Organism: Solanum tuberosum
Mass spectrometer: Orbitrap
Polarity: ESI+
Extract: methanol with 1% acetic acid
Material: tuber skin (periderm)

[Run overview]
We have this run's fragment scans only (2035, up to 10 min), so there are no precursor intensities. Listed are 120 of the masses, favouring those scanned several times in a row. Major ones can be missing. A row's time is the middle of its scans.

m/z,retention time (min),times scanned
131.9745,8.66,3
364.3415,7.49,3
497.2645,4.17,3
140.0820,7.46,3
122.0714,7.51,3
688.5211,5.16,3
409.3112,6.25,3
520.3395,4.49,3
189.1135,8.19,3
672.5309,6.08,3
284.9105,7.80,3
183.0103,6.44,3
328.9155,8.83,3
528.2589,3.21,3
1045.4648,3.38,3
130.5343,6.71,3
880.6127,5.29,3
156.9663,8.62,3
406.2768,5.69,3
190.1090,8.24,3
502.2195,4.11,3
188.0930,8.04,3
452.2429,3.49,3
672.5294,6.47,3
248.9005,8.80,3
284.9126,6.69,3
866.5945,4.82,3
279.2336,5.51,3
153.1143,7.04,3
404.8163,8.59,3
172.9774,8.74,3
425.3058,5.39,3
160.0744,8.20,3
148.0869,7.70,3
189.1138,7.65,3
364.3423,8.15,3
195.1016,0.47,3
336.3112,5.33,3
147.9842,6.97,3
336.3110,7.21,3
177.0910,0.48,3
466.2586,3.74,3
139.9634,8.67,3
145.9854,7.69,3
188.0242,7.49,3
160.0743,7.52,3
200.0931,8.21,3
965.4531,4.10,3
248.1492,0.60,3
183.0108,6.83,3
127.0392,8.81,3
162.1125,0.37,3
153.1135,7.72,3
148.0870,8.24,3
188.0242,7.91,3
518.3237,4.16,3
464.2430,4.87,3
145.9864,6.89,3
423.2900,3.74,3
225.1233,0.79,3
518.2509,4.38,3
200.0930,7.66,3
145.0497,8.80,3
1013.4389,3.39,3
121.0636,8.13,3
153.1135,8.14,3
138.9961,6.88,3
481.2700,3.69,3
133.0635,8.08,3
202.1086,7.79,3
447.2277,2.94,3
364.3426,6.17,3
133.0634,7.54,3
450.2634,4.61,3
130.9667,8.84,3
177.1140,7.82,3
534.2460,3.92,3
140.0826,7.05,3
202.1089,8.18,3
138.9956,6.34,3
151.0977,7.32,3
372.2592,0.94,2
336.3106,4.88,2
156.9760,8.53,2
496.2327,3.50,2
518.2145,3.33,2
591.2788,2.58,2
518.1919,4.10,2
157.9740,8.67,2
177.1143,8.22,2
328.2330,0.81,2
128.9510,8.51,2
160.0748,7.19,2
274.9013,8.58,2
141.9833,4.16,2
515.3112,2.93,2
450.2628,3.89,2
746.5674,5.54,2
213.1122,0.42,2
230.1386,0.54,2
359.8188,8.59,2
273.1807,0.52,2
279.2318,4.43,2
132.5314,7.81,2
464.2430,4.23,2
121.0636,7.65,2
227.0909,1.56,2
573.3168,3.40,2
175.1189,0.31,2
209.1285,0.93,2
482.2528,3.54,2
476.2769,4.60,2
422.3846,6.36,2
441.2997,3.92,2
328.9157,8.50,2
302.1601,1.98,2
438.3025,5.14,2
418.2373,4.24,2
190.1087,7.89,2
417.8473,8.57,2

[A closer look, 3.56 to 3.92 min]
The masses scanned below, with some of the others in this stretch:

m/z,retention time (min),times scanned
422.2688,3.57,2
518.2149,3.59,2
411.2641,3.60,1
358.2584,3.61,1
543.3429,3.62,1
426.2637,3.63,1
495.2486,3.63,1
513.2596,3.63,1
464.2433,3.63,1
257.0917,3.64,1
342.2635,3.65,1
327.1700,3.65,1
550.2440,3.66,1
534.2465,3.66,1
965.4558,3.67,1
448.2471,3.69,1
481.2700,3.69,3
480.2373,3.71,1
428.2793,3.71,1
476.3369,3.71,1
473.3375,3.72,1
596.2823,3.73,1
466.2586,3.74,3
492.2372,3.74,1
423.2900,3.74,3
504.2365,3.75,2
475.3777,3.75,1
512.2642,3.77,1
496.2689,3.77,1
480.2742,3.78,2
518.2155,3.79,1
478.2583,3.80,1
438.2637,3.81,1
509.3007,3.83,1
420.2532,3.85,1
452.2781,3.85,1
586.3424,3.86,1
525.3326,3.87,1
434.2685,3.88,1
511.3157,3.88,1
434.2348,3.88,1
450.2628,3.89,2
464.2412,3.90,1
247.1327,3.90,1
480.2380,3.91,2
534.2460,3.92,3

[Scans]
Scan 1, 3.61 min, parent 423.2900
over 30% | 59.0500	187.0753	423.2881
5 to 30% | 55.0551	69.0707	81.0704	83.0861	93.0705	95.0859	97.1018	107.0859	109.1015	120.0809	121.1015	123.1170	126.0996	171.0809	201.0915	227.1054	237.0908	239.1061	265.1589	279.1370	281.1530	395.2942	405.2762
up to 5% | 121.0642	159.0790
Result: Tentative composition C28H39O3+. Estimated probability 0.67.
Peak formulas, by exact mass: 55.0551: C4H7+ | 59.0500: C3H7O+ | 69.0707: C5H9+ | 81.0704: C6H9+ | 83.0861: C6H11+ | 93.0705: C7H9+ | 95.0859: C7H11+ | 97.1018: C7H13+ | 107.0859: C8H11+ | 109.1015: C8H13+ | 121.0642: C8H9O+ | 121.1015: C9H13+ | 123.1170: C9H15+ | 171.0809: C12H11O+ | 187.0753: C12H11O2+ | 201.0915: C13H13O2+ | 237.0908: C16H13O2+ | 265.1589: C19H21O+ | 395.2942: C27H39O2+ | 423.2881: C28H39O3+ precursor

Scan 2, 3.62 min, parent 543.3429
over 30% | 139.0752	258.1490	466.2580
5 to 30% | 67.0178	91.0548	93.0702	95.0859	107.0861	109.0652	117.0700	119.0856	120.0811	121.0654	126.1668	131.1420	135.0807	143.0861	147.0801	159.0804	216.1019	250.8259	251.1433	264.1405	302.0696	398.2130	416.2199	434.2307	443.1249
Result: Tentative composition C31H47N2O6+. Estimated probability 0.80.
Peak formulas, by exact mass: 67.0178: C4H3O+ | 91.0548: C7H7+ | 93.0702: C7H9+ | 95.0859: C7H11+ | 107.0861: C8H11+ | 109.0652: C7H9O+ | 117.0700: C9H9+ | 119.0856: C9H11+ | 120.0811: C8H10N+ | 121.0654: C8H9O+ | 135.0807: C9H11O+ | 139.0752: C8H11O2+ | 143.0861: C11H11+ | 147.0801: C10H11O+ | 159.0804: C11H11O+ | 216.1019: C13H14NO2+ | 251.1433: C18H19O+ | 258.1490: C16H20NO2+ | 466.2580: C28H36NO5+

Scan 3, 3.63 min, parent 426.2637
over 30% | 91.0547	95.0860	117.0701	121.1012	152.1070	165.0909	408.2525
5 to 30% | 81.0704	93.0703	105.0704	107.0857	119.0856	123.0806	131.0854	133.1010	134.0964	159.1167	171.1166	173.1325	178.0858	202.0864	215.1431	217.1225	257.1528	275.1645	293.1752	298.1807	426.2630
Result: Composition C26H36NO4+; not identified further. Estimated probability 0.99.
Peak formulas, by exact mass: 81.0704: C6H9+ | 91.0547: C7H7+ | 93.0703: C7H9+ | 95.0860: C7H11+ | 105.0704: C8H9+ | 107.0857: C8H11+ | 117.0701: C9H9+ | 119.0856: C9H11+ | 121.1012: C9H13+ | 123.0806: C8H11O+ | 131.0854: C10H11+ | 133.1010: C10H13+ | 134.0964: C9H12N+ | 152.1070: C9H14NO+ | 159.1167: C12H15+ | 165.0909: C10H13O2+ | 171.1166: C13H15+ | 173.1325: C13H17+ | 178.0858: C10H12NO2+ | 202.0864: C12H12NO2+ | 215.1431: C15H19O+ | 217.1225: C14H17O2+ | 275.1645: C17H23O3+ | 293.1752: C17H25O4+ | 298.1807: C19H24NO2+ | 426.2630: C26H36NO4+ precursor

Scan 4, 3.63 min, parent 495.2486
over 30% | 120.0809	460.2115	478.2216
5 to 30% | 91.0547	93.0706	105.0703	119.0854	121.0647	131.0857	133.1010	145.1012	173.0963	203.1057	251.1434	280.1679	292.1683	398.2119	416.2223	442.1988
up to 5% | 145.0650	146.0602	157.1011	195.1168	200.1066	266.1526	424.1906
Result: C28H35N2O6+; most likely C28H31NO6 as [M+NH4]+. No structure assigned. Estimated probability 0.99.
Peak formulas, by exact mass: 91.0547: C7H7+ | 93.0706: C7H9+ | 105.0703: C8H9+ | 119.0854: C9H11+ | 120.0809: C8H10N+ | 121.0647: C8H9O+ | 131.0857: C10H11+ | 133.1010: C10H13+ | 145.0650: C10H9O+ | 145.1012: C11H13+ | 146.0602: C9H8NO+ | 157.1011: C12H13+ | 173.0963: C12H13O+ | 195.1168: C15H15+ | 200.1066: C13H14NO+ | 251.1434: C18H19O+ | 398.2119: C27H28NO2+ | 416.2223: C27H30NO3+ | 424.1906: C28H26NO3+ | 460.2115: C28H30NO5+ | 478.2216: C28H32NO6+

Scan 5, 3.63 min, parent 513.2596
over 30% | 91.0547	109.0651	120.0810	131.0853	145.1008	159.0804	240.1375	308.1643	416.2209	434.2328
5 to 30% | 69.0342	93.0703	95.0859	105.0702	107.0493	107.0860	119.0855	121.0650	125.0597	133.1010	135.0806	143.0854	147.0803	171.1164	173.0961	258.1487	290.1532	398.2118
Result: C28H33NO7, [M+NH4]+: Cytochalasine or an isomer (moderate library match). CC1CC=CC2C3OC3(C)C(C)C3C(Cc4ccccc4)N=C(O)C23OC(=O)OC=CC(C)(O)C1=O.
Peak formulas, by exact mass: 69.0342: C4H5O+ | 91.0547: C7H7+ | 93.0703: C7H9+ | 95.0859: C7H11+ | 105.0702: C8H9+ | 107.0860: C8H11+ | 119.0855: C9H11+ | 120.0810: C8H10N+ | 125.0597: C7H9O2+ | 131.0853: C10H11+ | 143.0854: C11H11+ | 145.1008: C11H13+ | 159.0804: C11H11O+ | 171.1164: C13H15+ | 258.1487: C16H20NO2+ | 308.1643: C20H22NO2+ | 398.2118: C27H28NO2+ | 416.2209: C24H32O6+• | 434.2328: C27H32NO4+

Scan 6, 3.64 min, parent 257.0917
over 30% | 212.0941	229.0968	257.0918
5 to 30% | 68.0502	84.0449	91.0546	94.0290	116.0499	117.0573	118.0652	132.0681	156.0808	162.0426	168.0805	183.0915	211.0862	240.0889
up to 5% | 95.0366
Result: Composition C14H13N2O3+; not identified further. Estimated probability 1.00.
Peak formulas, by exact mass: 68.0502: C4H6N+ | 84.0449: C4H6NO+ | 91.0546: C7H7+ | 94.0290: C5H4NO+ | 116.0499: C8H6N+ | 117.0573: C8H7N+• | 118.0652: C8H8N+ | 156.0808: C11H10N+ | 162.0426: C8H6N2O2+• | 168.0805: C12H10N+ | 183.0915: C12H11N2+ | 211.0862: C13H11N2O+ | 212.0941: C13H12N2O+• | 229.0968: C13H13N2O2+ | 240.0889: C14H12N2O2+• | 257.0918: C14H13N2O3+ precursor

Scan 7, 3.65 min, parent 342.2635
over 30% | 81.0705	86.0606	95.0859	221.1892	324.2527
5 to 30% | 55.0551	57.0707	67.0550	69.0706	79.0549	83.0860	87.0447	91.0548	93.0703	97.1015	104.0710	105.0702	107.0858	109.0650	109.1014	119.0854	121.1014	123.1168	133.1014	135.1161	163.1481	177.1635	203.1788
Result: Mass differences fit H2O to 324.2527. By mass alone: 163.1481 C12H19+, 133.1014 C10H13+, 123.1168 C9H15+, 121.1014 C9H13+, 119.0854 C9H11+, 109.1014 C8H13+, 109.0650 C7H9O+, 107.0858 C8H11+, 105.0702 C8H9+, 104.0710 C4H10NO2+, 97.1015 C7H13+, 95.0859 C7H11+, 93.0703 C7H9+, 91.0548 C7H7+, 87.0447 C4H7O2+, 86.0606 C4H8NO+, 83.0860 C6H11+, 81.0705 C6H9+, 79.0549 C6H7+, 69.0706 C5H9+, 67.0550 C5H7+.

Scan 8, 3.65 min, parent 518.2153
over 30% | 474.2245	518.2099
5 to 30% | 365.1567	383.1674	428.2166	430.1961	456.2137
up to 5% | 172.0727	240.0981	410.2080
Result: Elutes with scan 5, and together they fit one molecule, C28H33NO7, as [M+NH4]+ there and [M+Na]+ here. Cytochalasine, C28H33NO7, [M+Na]+, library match (level 2). SMILES CC1CC=CC2C3OC3(C)C(C)C3C(Cc4ccccc4)N=C(O)C23OC(=O)OC=CC(C)(O)C1=O.
Peak formulas, by exact mass: 365.1567: C17H26NaO7+ | 474.2245: C27H33NNaO5+

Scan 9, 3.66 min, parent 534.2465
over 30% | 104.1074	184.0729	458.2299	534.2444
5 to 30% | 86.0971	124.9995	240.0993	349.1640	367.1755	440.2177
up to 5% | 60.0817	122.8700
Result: Tentative formulas, best first: C29H37NNaO7+ 0.61. The first would be C29H37NO7 as [M+Na]+. Assuming C29H37NNaO7+: assigned ions: 458.2299 C27H33NNaO4+, 367.1755 C19H27O7+, 240.0993 C13H15NNaO2+, 104.1074 C5H14NO+, 86.0971 C5H12N+, 60.0817 C3H10N+.

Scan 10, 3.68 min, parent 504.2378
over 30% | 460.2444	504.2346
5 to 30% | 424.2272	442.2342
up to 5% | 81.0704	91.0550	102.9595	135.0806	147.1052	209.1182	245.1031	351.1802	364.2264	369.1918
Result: C28H35NNaO6+; most likely C28H35NO6 as [M+Na]+. No structure assigned.

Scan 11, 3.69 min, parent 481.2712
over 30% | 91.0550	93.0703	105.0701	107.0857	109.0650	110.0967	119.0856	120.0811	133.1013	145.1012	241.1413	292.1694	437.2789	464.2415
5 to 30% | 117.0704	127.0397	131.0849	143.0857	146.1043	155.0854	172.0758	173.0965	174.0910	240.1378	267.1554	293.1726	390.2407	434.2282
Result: C28H37N2O5+; most likely C28H33NO5 as [M+NH4]+. No structure assigned. This scan alone may not settle the call. Estimated probability 0.87.
Peak formulas, by exact mass: 91.0550: C7H7+ | 93.0703: C7H9+ | 105.0701: C8H9+ | 107.0857: C8H11+ | 109.0650: C7H9O+ | 110.0967: C7H12N+ | 117.0704: C9H9+ | 119.0856: C9H11+ | 120.0811: C8H10N+ | 127.0397: C6H7O3+ | 131.0849: C10H11+ | 133.1013: C10H13+ | 143.0857: C11H11+ | 145.1012: C11H13+ | 155.0854: C12H11+ | 172.0758: C11H10NO+ | 173.0965: C12H13O+ | 174.0910: C11H12NO+ | 292.1694: C20H22NO+ | 390.2407: C23H34O5+•

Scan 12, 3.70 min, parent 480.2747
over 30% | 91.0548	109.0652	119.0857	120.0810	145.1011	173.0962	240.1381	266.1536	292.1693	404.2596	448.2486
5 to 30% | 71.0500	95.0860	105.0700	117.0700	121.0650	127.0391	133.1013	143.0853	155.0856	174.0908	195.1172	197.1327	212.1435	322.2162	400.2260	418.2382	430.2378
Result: Composition C29H38NO5+; not identified further. Estimated probability 0.99.
Peak formulas, by exact mass: 71.0500: C4H7O+ | 91.0548: C7H7+ | 95.0860: C7H11+ | 105.0700: C8H9+ | 109.0652: C7H9O+ | 117.0700: C9H9+ | 119.0857: C9H11+ | 120.0810: C8H10N+ | 121.0650: C8H9O+ | 127.0391: C6H7O3+ | 133.1013: C10H13+ | 143.0853: C11H11+ | 145.1011: C11H13+ | 155.0856: C12H11+ | 173.0962: C12H13O+ | 174.0908: C11H12NO+ | 195.1172: C15H15+ | 197.1327: C15H17+ | 212.1435: C15H18N+ | 240.1381: C16H18NO+ | 266.1536: C18H20NO+ | 292.1693: C20H22NO+ | 322.2162: C22H28NO+ | 400.2260: C24H32O5+• | 404.2596: C27H34NO2+ | 418.2382: C27H32NO3+ | 430.2378: C28H32NO3+ | 448.2486: C28H34NO4+

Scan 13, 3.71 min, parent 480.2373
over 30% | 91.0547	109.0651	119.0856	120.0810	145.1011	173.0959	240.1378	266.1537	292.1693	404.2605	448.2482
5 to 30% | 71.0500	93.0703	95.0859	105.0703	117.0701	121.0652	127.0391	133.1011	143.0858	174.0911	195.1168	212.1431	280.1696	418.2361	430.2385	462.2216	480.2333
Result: Composition C28H34NO6+; not identified further. Estimated probability 1.00.
Peak formulas, by exact mass: 71.0500: C4H7O+ | 91.0547: C7H7+ | 93.0703: C7H9+ | 95.0859: C7H11+ | 105.0703: C8H9+ | 109.0651: C7H9O+ | 117.0701: C9H9+ | 119.0856: C9H11+ | 120.0810: C8H10N+ | 121.0652: C8H9O+ | 127.0391: C6H7O3+ | 133.1011: C10H13+ | 143.0858: C11H11+ | 145.1011: C11H13+ | 173.0959: C12H13O+ | 174.0911: C11H12NO+ | 195.1168: C15H15+ | 212.1431: C15H18N+ | 266.1537: C18H20NO+ | 280.1696: C19H22NO+ | 292.1693: C20H22NO+

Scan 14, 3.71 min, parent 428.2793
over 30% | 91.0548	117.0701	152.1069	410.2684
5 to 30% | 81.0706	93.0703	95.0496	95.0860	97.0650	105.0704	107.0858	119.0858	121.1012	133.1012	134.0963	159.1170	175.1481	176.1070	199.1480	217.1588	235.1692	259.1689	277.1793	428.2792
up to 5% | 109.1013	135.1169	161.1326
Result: Composition C26H38NO4+; not identified further. Estimated probability 0.99.
Peak formulas, by exact mass: 81.0706: C6H9+ | 91.0548: C7H7+ | 93.0703: C7H9+ | 95.0496: C6H7O+ | 95.0860: C7H11+ | 97.0650: C6H9O+ | 105.0704: C8H9+ | 107.0858: C8H11+ | 109.1013: C8H13+ | 117.0701: C9H9+ | 119.0858: C9H11+ | 121.1012: C9H13+ | 133.1012: C10H13+ | 134.0963: C9H12N+ | 135.1169: C10H15+ | 152.1069: C9H14NO+ | 159.1170: C12H15+ | 161.1326: C12H17+ | 175.1481: C13H19+ | 176.1070: C11H14NO+ | 199.1480: C15H19+ | 217.1588: C15H21O+ | 235.1692: C15H23O2+ | 259.1689: C17H23O2+ | 410.2684: C26H36NO3+ | 428.2792: C26H38NO4+ precursor

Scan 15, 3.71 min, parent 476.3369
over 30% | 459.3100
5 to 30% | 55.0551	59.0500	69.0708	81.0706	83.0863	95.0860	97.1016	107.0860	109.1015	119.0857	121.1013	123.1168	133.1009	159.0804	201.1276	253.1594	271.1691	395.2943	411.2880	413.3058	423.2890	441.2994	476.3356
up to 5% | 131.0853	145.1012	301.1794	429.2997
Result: Composition C28H46NO5+; not identified further. Estimated probability 1.00.
Peak formulas, by exact mass: 55.0551: C4H7+ | 59.0500: C3H7O+ | 69.0708: C5H9+ | 81.0706: C6H9+ | 83.0863: C6H11+ | 95.0860: C7H11+ | 97.1016: C7H13+ | 107.0860: C8H11+ | 109.1015: C8H13+ | 119.0857: C9H11+ | 121.1013: C9H13+ | 123.1168: C9H15+ | 131.0853: C10H11+ | 133.1009: C10H13+ | 145.1012: C11H13+ | 159.0804: C11H11O+ | 201.1276: C14H17O+ | 253.1594: C18H21O+ | 271.1691: C18H23O2+ | 301.1794: C19H25O3+ | 395.2943: C27H39O2+ | 413.3058: C27H41O3+ | 423.2890: C28H39O3+ | 429.2997: C27H41O4+ | 441.2994: C28H41O4+ | 459.3100: C28H43O5+ | 476.3356: C28H46NO5+ precursor

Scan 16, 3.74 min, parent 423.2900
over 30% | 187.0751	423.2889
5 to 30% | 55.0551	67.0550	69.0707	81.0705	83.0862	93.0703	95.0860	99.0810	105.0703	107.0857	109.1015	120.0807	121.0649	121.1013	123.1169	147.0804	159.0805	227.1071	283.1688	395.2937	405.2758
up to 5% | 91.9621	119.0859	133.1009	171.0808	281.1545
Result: Tentative composition C28H39O3+. Estimated probability 0.67.
Peak formulas, by exact mass: 55.0551: C4H7+ | 67.0550: C5H7+ | 69.0707: C5H9+ | 81.0705: C6H9+ | 83.0862: C6H11+ | 93.0703: C7H9+ | 95.0860: C7H11+ | 99.0810: C6H11O+ | 105.0703: C8H9+ | 107.0857: C8H11+ | 109.1015: C8H13+ | 119.0859: C9H11+ | 121.0649: C8H9O+ | 121.1013: C9H13+ | 123.1169: C9H15+ | 133.1009: C10H13+ | 147.0804: C10H11O+ | 159.0805: C11H11O+ | 171.0808: C12H11O+ | 187.0751: C12H11O2+ | 227.1071: C15H15O2+ | 281.1545: C19H21O2+ | 283.1688: C19H23O2+ | 423.2889: C28H39O3+ precursor

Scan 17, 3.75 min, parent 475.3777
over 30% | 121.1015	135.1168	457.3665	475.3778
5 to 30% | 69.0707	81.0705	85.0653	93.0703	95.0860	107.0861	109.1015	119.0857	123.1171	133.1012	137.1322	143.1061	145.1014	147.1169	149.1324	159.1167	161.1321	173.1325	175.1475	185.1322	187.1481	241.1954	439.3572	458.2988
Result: Composition C30H51O4+; not identified further. Estimated probability 0.99.
Peak formulas, by exact mass: 69.0707: C5H9+ | 81.0705: C6H9+ | 85.0653: C5H9O+ | 93.0703: C7H9+ | 95.0860: C7H11+ | 107.0861: C8H11+ | 109.1015: C8H13+ | 119.0857: C9H11+ | 121.1015: C9H13+ | 123.1171: C9H15+ | 133.1012: C10H13+ | 135.1168: C10H15+ | 137.1322: C10H17+ | 143.1061: C8H15O2+ | 145.1014: C11H13+ | 147.1169: C11H15+ | 149.1324: C11H17+ | 159.1167: C12H15+ | 161.1321: C12H17+ | 173.1325: C13H17+ | 185.1322: C14H17+ | 187.1481: C14H19+ | 241.1954: C18H25+ | 439.3572: C30H47O2+ | 475.3778: C30H51O4+ precursor

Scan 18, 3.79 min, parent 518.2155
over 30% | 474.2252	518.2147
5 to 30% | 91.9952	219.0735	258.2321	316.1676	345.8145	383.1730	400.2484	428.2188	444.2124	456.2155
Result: Likely Cytochalasine, CC1CC=CC2C3OC3(C)C(C)C3C(Cc4ccccc4)NC(=O)C23OC(=O)OC=CC(C)(O)C1=O or a close isomer (C28H33NO7, [M+Na]+). Estimated probability 0.72.
Peak formulas, by exact mass: 316.1676: C20H23NNaO+ | 456.2155: C27H31NNaO4+ | 474.2252: C27H33NNaO5+ | 518.2147: C28H33NNaO7+ precursor
Structure candidates for C28H33NO7 [M+Na]+, most likely first: Cytochalasine, CC1CC=CC2C3OC3(C)C(C)C3C(Cc4ccccc4)NC(=O)C23OC(=O)OC=CC(C)(O)C1=O, p=36% | CC1=C2C(Cc3ccccc3)NC(=O)C23OC(=O)OC=CC(C)(O)C(=O)C(C)CC=CC3C(O)C1C, p=21% | other, p=43%

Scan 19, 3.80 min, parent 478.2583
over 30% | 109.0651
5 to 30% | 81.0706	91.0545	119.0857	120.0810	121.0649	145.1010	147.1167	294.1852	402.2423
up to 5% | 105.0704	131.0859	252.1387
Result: Composition C29H36NO5+; not identified further. Estimated probability 0.97.
Peak formulas, by exact mass: 81.0706: C6H9+ | 91.0545: C7H7+ | 105.0704: C8H9+ | 109.0651: C7H9O+ | 119.0857: C9H11+ | 120.0810: C8H10N+ | 121.0649: C8H9O+ | 131.0859: C10H11+ | 145.1010: C11H13+ | 147.1167: C11H15+ | 252.1387: C17H18NO+ | 294.1852: C20H24NO+ | 402.2423: C27H32NO2+
Structure candidates for C29H35NO5 [M+H]+, most likely first: Cytochalasin A, C=C1C(C)C2C(Cc3ccccc3)NC(=O)C23OC(=O)C=CC(=O)CCCC(C)CC=CC3C1O, p=9% | COC(=O)OC12C(=O)NC(Cc3ccccc3)C1C(C)C(C)=CC2C=CCC(C)c1ccc(C)o1 (in silico), p=3% | other, p=88%

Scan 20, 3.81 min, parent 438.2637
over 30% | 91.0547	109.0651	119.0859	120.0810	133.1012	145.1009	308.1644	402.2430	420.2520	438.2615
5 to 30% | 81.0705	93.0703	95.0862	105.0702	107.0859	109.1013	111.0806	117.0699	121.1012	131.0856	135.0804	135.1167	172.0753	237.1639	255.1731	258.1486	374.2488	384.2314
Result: Composition C27H36NO4+; not identified further. Estimated probability 0.95.
Peak formulas, by exact mass: 81.0705: C6H9+ | 91.0547: C7H7+ | 93.0703: C7H9+ | 95.0862: C7H11+ | 105.0702: C8H9+ | 107.0859: C8H11+ | 109.0651: C7H9O+ | 109.1013: C8H13+ | 111.0806: C7H11O+ | 117.0699: C9H9+ | 119.0859: C9H11+ | 120.0810: C8H10N+ | 121.1012: C9H13+ | 131.0856: C10H11+ | 133.1012: C10H13+ | 135.0804: C9H11O+ | 135.1167: C10H15+ | 145.1009: C11H13+ | 172.0753: C11H10NO+ | 237.1639: C18H21+ | 258.1486: C16H20NO2+ | 308.1644: C20H22NO2+ | 374.2488: C26H32NO+ | 384.2314: C24H32O4+• | 402.2430: C27H32NO2+ | 438.2615: C27H36NO4+ precursor

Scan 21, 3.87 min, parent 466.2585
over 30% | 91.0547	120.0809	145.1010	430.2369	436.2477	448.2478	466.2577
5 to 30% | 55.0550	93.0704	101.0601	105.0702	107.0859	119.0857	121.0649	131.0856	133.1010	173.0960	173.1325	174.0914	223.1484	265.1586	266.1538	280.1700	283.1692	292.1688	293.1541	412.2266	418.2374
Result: Tentative composition C28H36NO5+. Estimated probability 0.70.
Peak formulas, by exact mass: 55.0550: C4H7+ | 91.0547: C7H7+ | 93.0704: C7H9+ | 101.0601: C5H9O2+ | 105.0702: C8H9+ | 107.0859: C8H11+ | 119.0857: C9H11+ | 120.0809: C8H10N+ | 121.0649: C8H9O+ | 131.0856: C10H11+ | 133.1010: C10H13+ | 145.1010: C11H13+ | 173.0960: C12H13O+ | 173.1325: C13H17+ | 174.0914: C11H12NO+ | 223.1484: C17H19+ | 265.1586: C19H21O+ | 266.1538: C18H20NO+ | 280.1700: C19H22NO+ | 283.1692: C19H23O2+ | 292.1688: C17H24O4+• | 293.1541: C20H21O2+ | 412.2266: C28H30NO2+ | 418.2374: C27H32NO3+ | 436.2477: C27H34NO4+ | 448.2478: C28H34NO4+ | 466.2577: C28H36NO5+ precursor

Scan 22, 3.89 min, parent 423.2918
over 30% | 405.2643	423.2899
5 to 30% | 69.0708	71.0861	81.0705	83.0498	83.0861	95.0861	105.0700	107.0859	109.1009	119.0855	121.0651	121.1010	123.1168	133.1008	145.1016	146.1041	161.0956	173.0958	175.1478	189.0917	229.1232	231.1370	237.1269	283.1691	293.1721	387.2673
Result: By mass alone: 145.1016 C11H13+, 123.1168 C9H15+, 121.1010 C9H13+, 121.0651 C8H9O+, 119.0855 C9H11+, 109.1009 C8H13+, 107.0859 C8H11+, 105.0700 C8H9+, 95.0861 C7H11+, 83.0861 C6H11+, 83.0498 C5H7O+, 81.0705 C6H9+, 71.0861 C5H11+.

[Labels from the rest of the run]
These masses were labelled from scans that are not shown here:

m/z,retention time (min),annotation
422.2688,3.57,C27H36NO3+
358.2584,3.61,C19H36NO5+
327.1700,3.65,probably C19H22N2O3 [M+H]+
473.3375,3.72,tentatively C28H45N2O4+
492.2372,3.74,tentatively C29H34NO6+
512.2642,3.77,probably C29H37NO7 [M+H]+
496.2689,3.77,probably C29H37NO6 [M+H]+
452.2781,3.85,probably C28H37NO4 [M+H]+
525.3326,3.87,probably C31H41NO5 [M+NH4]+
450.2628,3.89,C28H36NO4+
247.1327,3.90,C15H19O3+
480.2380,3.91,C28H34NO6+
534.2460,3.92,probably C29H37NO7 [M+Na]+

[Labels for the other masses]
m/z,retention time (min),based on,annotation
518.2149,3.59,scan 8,"putatively Cytochalasine, C28H33NO7 [M+Na]+"
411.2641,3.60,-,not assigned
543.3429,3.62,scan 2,tentatively C31H47N2O6+
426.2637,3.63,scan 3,C26H36NO4+
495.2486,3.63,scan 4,probably C28H31NO6 [M+NH4]+
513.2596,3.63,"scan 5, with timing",probably [M+NH4]+ of the molecule that gives 518.2149 (putatively Cytochalasine)
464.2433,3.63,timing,probably [M+H]+ of the molecule that gives 481.2700 (C28H33NO5)
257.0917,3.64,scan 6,C14H13N2O3+
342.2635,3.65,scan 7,not assigned
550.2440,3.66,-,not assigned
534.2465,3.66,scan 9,not assigned
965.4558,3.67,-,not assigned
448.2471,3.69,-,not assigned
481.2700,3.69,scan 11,probably C28H33NO5 [M+NH4]+
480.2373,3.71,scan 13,C28H34NO6+
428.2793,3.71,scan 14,C26H38NO4+
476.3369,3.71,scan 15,C28H46NO5+
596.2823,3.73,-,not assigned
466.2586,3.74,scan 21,tentatively C28H36NO5+
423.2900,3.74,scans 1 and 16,tentatively C28H39O3+
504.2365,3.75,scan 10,probably C28H35NO6 [M+Na]+
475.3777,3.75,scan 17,C30H51O4+
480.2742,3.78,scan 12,C29H38NO5+
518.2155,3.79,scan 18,"likely Cytochalasine or an isomer, C28H33NO7 [M+Na]+"
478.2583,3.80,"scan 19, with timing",probably [M+H-H2O]+ of the molecule that gives 496.2689 (C29H37NO6)
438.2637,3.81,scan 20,C27H36NO4+
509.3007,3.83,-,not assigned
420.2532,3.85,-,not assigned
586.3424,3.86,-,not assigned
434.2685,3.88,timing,probably [M+H-H2O]+ of the molecule that gives 452.2781 (C28H37NO4)
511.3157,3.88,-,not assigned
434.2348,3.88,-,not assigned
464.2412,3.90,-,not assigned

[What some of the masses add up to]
- At 3.59 min, 2 masses probably come from one molecule, putatively Cytochalasine (C28H33NO7): 518.2149 [M+Na]+ and 513.2596 [M+NH4]+.
- At 3.69 min, 2 masses probably come from one molecule, C28H33NO5: 481.2700 [M+NH4]+ and 464.2433 [M+H]+.
- At 3.77 min, 2 masses probably come from one molecule, C29H37NO6: 496.2689 [M+H]+ and 478.2583 [M+H-H2O]+.
- At 3.85 min, 2 masses probably come from one molecule, C28H37NO4: 452.2781 [M+H]+ and 434.2685 [M+H-H2O]+.